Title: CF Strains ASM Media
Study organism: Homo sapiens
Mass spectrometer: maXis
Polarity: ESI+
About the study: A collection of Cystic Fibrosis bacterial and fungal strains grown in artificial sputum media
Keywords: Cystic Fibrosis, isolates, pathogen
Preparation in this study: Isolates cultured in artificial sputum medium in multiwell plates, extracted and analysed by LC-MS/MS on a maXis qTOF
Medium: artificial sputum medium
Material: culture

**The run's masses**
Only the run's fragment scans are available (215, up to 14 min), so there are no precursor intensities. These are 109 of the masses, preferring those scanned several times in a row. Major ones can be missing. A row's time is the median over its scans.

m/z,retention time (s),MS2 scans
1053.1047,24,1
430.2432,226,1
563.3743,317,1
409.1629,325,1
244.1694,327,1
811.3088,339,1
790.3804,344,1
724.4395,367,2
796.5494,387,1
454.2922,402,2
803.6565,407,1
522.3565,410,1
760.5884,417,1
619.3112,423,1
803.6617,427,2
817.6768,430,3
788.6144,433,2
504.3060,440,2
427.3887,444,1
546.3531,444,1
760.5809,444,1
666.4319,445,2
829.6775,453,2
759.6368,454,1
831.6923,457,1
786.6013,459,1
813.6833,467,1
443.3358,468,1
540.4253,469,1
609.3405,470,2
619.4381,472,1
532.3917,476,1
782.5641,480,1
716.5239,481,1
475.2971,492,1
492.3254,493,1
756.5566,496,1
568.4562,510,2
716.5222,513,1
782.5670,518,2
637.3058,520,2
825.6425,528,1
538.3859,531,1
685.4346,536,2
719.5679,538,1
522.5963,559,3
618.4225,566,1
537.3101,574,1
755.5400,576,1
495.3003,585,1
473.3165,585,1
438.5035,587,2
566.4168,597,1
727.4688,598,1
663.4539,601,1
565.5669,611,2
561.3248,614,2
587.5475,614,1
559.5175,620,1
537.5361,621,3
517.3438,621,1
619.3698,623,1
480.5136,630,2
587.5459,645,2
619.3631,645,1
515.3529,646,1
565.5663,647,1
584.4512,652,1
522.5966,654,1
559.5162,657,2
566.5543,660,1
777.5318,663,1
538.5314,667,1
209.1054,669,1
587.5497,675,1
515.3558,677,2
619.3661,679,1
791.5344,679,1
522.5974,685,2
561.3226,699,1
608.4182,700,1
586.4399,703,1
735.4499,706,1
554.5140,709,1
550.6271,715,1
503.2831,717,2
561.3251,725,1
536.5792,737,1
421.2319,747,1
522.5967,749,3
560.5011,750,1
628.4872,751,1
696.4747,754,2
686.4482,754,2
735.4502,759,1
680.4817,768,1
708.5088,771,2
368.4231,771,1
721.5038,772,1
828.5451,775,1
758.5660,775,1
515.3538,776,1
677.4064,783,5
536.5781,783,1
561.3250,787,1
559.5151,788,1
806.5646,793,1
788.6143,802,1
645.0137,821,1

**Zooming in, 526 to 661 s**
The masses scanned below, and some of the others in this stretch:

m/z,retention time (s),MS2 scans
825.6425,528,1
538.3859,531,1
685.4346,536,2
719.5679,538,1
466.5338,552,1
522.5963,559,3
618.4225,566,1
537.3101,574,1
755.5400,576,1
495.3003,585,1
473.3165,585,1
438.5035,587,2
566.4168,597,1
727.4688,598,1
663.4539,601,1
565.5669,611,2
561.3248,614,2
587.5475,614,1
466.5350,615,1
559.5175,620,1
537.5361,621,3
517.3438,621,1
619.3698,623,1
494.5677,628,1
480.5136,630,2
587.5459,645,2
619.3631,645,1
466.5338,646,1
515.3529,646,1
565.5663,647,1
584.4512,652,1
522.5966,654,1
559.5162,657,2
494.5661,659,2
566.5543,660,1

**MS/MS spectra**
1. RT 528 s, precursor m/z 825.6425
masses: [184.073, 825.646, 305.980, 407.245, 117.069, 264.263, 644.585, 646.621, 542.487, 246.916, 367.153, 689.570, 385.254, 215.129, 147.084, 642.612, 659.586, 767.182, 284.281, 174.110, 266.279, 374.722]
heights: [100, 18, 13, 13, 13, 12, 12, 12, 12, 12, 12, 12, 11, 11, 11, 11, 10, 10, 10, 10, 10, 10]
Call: Ion formula probably C47H90N2O7P+.
Fragment ions: 117.069 C9H9+; 184.073 C5H15NO4P+; 215.129 C11H19O4+; 385.254 C28H33O+; 646.621 C39H85NO3P+; 825.646 C47H90N2O7P+ (precursor)

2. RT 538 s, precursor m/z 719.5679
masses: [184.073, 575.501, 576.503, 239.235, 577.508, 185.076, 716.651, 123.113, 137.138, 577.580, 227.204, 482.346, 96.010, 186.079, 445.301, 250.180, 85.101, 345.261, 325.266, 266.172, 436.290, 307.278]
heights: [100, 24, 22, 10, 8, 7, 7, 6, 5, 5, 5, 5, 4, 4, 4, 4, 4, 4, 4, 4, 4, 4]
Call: Ion formula probably C39H80N2O7P+. Confidence 0.64.
Fragment ions: 85.101 C6H13+; 184.073 C5H15NO4P+; 239.235 C16H31O+; 250.180 C15H24NO2+; 445.301 C19H46N2O7P+

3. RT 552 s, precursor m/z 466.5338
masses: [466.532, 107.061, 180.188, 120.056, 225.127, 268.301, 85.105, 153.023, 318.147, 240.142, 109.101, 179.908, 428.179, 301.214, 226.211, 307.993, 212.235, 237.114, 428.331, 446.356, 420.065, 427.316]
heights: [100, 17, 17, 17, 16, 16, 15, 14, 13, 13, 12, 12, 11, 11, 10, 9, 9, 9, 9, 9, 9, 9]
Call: Ion formula probably C32H68N+.

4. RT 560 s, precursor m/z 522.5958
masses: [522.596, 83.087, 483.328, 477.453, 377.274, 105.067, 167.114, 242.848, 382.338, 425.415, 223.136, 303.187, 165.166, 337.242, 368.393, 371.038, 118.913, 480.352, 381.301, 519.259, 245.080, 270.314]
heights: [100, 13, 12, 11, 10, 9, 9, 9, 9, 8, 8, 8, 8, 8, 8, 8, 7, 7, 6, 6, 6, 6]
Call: Ion formula probably C36H76N+.

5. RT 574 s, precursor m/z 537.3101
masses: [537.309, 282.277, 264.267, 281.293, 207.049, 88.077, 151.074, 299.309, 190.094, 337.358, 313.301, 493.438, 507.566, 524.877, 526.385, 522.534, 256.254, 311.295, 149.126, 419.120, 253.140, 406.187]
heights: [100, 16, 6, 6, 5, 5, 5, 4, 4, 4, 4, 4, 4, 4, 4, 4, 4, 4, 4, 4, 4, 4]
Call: Ion formula probably C33H42N2NaO3+. Another ion of the same compound would help confirm this.

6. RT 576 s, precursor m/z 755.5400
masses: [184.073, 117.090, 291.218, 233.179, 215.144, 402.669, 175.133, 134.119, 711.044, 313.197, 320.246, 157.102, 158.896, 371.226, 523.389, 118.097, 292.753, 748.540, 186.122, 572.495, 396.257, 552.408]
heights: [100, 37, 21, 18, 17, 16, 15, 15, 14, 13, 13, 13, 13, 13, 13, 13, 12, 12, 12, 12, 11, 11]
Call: Fragments with one fitting formula: 157.102 C12H13+, 118.097 C4H12N3O+.

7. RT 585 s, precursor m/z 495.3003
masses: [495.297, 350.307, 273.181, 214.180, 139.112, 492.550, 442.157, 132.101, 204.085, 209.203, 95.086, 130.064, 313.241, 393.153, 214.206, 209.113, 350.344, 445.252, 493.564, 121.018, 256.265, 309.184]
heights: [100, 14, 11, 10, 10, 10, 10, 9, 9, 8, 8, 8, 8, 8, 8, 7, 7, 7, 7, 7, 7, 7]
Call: Composition C29H45NaO3P+; not identified further. Another ion of the same compound would help confirm this.

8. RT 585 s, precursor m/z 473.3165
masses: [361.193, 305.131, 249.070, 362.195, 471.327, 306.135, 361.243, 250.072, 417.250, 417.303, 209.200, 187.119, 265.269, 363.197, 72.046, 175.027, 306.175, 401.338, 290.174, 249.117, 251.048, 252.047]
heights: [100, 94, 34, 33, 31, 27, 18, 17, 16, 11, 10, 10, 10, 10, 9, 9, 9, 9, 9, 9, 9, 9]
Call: Composition C29H46O3P+; not identified further. A better scan would help confirm this.

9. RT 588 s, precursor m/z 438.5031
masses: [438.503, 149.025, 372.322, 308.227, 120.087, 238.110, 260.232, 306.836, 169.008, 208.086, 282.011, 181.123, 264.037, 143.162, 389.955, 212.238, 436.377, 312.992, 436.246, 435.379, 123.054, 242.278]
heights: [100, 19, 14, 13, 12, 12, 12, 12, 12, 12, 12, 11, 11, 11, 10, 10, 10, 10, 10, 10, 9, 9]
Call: Ion formula probably C30H64N+. Some main peaks are unassigned, so the spectrum may be mixed.

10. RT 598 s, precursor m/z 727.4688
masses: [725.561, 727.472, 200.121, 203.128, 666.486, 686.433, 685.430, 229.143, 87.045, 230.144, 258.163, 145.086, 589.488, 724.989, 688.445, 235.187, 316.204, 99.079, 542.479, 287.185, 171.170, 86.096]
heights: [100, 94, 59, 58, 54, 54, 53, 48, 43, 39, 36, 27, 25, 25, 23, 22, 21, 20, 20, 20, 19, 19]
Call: Fragments with one fitting formula: 87.045 C4H7O2+, 86.096 C5H12N+. Possible markers: 86.096 (leucine or isoleucine immonium).

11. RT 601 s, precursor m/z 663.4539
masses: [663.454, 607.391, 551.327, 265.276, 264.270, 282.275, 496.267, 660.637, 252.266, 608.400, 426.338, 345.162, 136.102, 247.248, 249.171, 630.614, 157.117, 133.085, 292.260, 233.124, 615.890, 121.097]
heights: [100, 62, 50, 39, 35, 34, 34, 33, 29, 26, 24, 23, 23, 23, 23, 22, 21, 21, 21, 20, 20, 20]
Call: Composition C42H64O4P+; not identified further. A better scan would help confirm this. Some main peaks are unassigned, so the spectrum may be mixed.

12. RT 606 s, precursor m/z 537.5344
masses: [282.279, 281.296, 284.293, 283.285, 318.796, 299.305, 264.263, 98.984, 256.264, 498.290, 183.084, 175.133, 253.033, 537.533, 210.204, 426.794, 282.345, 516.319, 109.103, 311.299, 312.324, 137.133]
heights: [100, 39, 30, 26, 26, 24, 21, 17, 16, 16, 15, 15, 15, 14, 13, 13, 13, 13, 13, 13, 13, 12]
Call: Ion formula probably C34H69N2O2+.

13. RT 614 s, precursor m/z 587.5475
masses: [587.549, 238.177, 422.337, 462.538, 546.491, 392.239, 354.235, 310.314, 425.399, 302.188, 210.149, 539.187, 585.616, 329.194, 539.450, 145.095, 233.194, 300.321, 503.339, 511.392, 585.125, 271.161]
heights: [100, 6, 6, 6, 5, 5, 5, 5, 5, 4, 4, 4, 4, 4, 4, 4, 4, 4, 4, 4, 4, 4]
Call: Composition C36H72N2NaO2+; not identified further. Another ion of the same compound would help confirm this.

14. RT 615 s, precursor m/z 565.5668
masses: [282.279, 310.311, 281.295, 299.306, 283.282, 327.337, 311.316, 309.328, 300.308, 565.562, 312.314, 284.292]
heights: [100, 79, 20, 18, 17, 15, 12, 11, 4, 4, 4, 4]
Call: [M+H]+ of C36H72N2O2; probably N-[2-(hexadecanoylamino)ethyl]octadecanamide, CCCCCCCCCCCCCCCCCC(=O)NCCNC(=O)CCCCCCCCCCCCCCC or a near isomer. Confidence 0.72.
Fragment ions: 281.295 C18H37N2+; 282.279 C18H36NO+; 299.306 C18H39N2O+; 309.328 C20H41N2+; 310.311 C20H40NO+; 327.337 C20H43N2O+; 565.562 C36H73N2O2+ (precursor)

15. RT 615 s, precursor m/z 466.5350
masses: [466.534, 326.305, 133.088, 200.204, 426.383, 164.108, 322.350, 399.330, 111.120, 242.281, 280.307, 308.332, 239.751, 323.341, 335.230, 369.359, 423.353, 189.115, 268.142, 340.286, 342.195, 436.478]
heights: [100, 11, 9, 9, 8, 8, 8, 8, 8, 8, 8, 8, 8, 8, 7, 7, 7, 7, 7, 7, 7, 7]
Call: Ion formula probably C32H68N+.

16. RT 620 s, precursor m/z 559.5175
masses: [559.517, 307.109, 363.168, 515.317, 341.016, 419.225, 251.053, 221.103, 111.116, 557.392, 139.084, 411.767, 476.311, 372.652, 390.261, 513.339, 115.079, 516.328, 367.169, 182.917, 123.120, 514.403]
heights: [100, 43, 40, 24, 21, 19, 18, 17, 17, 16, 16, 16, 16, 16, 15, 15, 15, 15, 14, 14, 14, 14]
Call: Ion formula probably C34H68N2NaO2+. Another ion of the same compound would help confirm this. Some main peaks are unassigned, so the spectrum may be mixed.

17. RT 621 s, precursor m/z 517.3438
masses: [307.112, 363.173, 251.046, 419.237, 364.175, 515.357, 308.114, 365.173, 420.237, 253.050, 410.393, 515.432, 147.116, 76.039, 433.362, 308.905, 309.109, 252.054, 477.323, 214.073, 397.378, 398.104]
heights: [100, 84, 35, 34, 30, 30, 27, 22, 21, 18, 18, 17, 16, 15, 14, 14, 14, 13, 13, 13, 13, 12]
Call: Composition C31H50O4P+; not identified further. A better scan would help confirm this.

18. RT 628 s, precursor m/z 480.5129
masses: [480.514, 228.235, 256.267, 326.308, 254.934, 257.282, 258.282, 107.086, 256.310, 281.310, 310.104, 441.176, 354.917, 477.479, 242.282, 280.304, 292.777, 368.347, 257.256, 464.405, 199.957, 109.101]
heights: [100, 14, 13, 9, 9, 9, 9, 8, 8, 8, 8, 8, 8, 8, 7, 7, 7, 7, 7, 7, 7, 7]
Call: Ion formula probably C32H66NO+. A better scan would help confirm this.

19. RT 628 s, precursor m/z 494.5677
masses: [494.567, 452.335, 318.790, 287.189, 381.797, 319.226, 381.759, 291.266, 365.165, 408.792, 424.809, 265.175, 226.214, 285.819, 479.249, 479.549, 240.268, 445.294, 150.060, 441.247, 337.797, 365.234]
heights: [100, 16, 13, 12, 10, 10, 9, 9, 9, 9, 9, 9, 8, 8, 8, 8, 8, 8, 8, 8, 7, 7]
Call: Ion formula probably C34H72N+. A better scan would help confirm this.

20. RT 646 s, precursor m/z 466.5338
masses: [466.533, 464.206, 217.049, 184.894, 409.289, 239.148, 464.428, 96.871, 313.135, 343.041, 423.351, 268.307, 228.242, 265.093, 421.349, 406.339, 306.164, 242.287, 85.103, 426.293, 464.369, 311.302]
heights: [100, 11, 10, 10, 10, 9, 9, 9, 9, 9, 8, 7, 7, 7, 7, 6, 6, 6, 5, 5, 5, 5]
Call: Ion formula probably C32H68N+.

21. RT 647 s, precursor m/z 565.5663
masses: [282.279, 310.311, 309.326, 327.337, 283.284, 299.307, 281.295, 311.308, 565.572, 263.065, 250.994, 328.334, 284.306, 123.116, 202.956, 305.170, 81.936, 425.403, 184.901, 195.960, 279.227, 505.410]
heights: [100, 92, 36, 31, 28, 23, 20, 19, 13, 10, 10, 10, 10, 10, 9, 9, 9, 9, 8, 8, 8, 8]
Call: Tentatively N-[2-(hexadecanoylamino)ethyl]octadecanamide, CCCCCCCCCCCCCCCCCC(=O)NCCNC(=O)CCCCCCCCCCCCCCC or a related isomer (C36H72N2O2, [M+H]+). Confidence 0.68.
Fragment ions: 123.116 C9H15+; 281.295 C18H37N2+; 282.279 C18H36NO+; 299.307 C18H39N2O+; 309.326 C20H41N2+; 310.311 C20H40NO+; 311.308 C19H39N2O+; 327.337 C20H43N2O+; 565.572 C36H73N2O2+ (precursor)

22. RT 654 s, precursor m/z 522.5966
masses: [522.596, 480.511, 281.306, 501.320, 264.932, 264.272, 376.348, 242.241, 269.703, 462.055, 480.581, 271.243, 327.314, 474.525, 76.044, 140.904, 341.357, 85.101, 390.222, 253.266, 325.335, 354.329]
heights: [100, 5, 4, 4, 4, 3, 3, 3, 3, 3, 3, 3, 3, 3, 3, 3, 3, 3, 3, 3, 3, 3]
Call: Ion formula probably C36H76N+.

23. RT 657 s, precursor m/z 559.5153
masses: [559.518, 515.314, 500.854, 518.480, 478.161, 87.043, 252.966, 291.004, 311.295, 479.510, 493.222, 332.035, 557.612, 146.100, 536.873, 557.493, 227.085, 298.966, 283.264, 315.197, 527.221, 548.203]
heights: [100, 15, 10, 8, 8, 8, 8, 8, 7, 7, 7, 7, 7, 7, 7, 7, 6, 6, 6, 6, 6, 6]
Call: Ion formula probably C34H68N2NaO2+. Another ion of the same compound would help confirm this.

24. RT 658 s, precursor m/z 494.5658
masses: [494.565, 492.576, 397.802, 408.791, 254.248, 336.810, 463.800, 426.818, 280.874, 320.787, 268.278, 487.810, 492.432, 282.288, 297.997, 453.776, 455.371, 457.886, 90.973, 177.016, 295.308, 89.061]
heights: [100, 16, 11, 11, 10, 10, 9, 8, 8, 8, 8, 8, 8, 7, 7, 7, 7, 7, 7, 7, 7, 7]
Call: Ion formula probably C34H72N+. A better scan would help confirm this.

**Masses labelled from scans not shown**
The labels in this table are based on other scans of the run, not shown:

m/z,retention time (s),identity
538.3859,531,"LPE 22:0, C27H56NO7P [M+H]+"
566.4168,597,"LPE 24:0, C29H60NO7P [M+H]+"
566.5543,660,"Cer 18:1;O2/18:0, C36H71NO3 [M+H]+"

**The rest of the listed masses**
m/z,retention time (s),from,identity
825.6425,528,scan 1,tentatively C47H90N2O7P+
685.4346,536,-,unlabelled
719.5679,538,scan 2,tentatively C39H80N2O7P+
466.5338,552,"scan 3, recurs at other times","tentatively C32H68N+ (perhaps background, or a peak's tail)"
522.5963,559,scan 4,tentatively C36H76N+
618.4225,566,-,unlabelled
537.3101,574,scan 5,tentatively C33H42N2NaO3+
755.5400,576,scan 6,unlabelled
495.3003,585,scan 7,probably C29H45NaO3P+
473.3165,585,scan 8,probably C29H46O3P+
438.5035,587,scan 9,tentatively C30H64N+ (the spectrum may be mixed)
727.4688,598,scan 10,unlabelled
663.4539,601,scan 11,probably C42H64O4P+ (the spectrum may be mixed)
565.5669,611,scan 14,"likely N-[2-(hexadecanoylamino)ethyl]octadecanamide or an isomer, C36H72N2O2 [M+H]+, usually a lab contaminant"
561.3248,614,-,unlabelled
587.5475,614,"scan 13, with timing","probably [M+Na]+ of the molecule that gives 565.5669 (likely N-[2-(hexadecanoylamino)ethyl]octadecanamide or an isomer), usually a lab contaminant"
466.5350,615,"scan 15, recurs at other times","tentatively C32H68N+ (perhaps background, or a peak's tail)"
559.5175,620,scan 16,tentatively C34H68N2NaO2+ (the spectrum may be mixed)
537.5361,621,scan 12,tentatively C34H69N2O2+
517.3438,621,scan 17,probably C31H50O4P+
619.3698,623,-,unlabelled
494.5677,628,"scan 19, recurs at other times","tentatively C34H72N+ (perhaps background, or a peak's tail)"
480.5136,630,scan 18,tentatively C32H66NO+
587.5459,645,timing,"probably [M+Na]+ of the molecule that gives 565.5663 (tentatively N-[2-(hexadecanoylamino)ethyl]octadecanamide or an isomer), usually a lab contaminant"
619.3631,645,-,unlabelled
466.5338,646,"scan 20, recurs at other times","tentatively C32H68N+ (perhaps background, or a peak's tail)"
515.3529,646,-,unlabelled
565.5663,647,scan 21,"tentatively N-[2-(hexadecanoylamino)ethyl]octadecanamide or an isomer, C36H72N2O2 [M+H]+, usually a lab contaminant"
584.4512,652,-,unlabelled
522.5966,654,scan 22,tentatively C36H76N+
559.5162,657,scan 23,tentatively C34H68N2NaO2+
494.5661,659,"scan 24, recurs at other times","tentatively C34H72N+ (perhaps background, or a peak's tail)"

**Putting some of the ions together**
- At 611 s, 2 masses probably come from one molecule, likely N-[2-(hexadecanoylamino)ethyl]octadecanamide or an isomer (C36H72N2O2), usually a lab contaminant: 565.5669 [M+H]+ and 587.5475 [M+Na]+.
- At 647 s, 2 masses probably come from one molecule, tentatively N-[2-(hexadecanoylamino)ethyl]octadecanamide or an isomer (C36H72N2O2), usually a lab contaminant: 565.5663 [M+H]+ and 587.5459 [M+Na]+.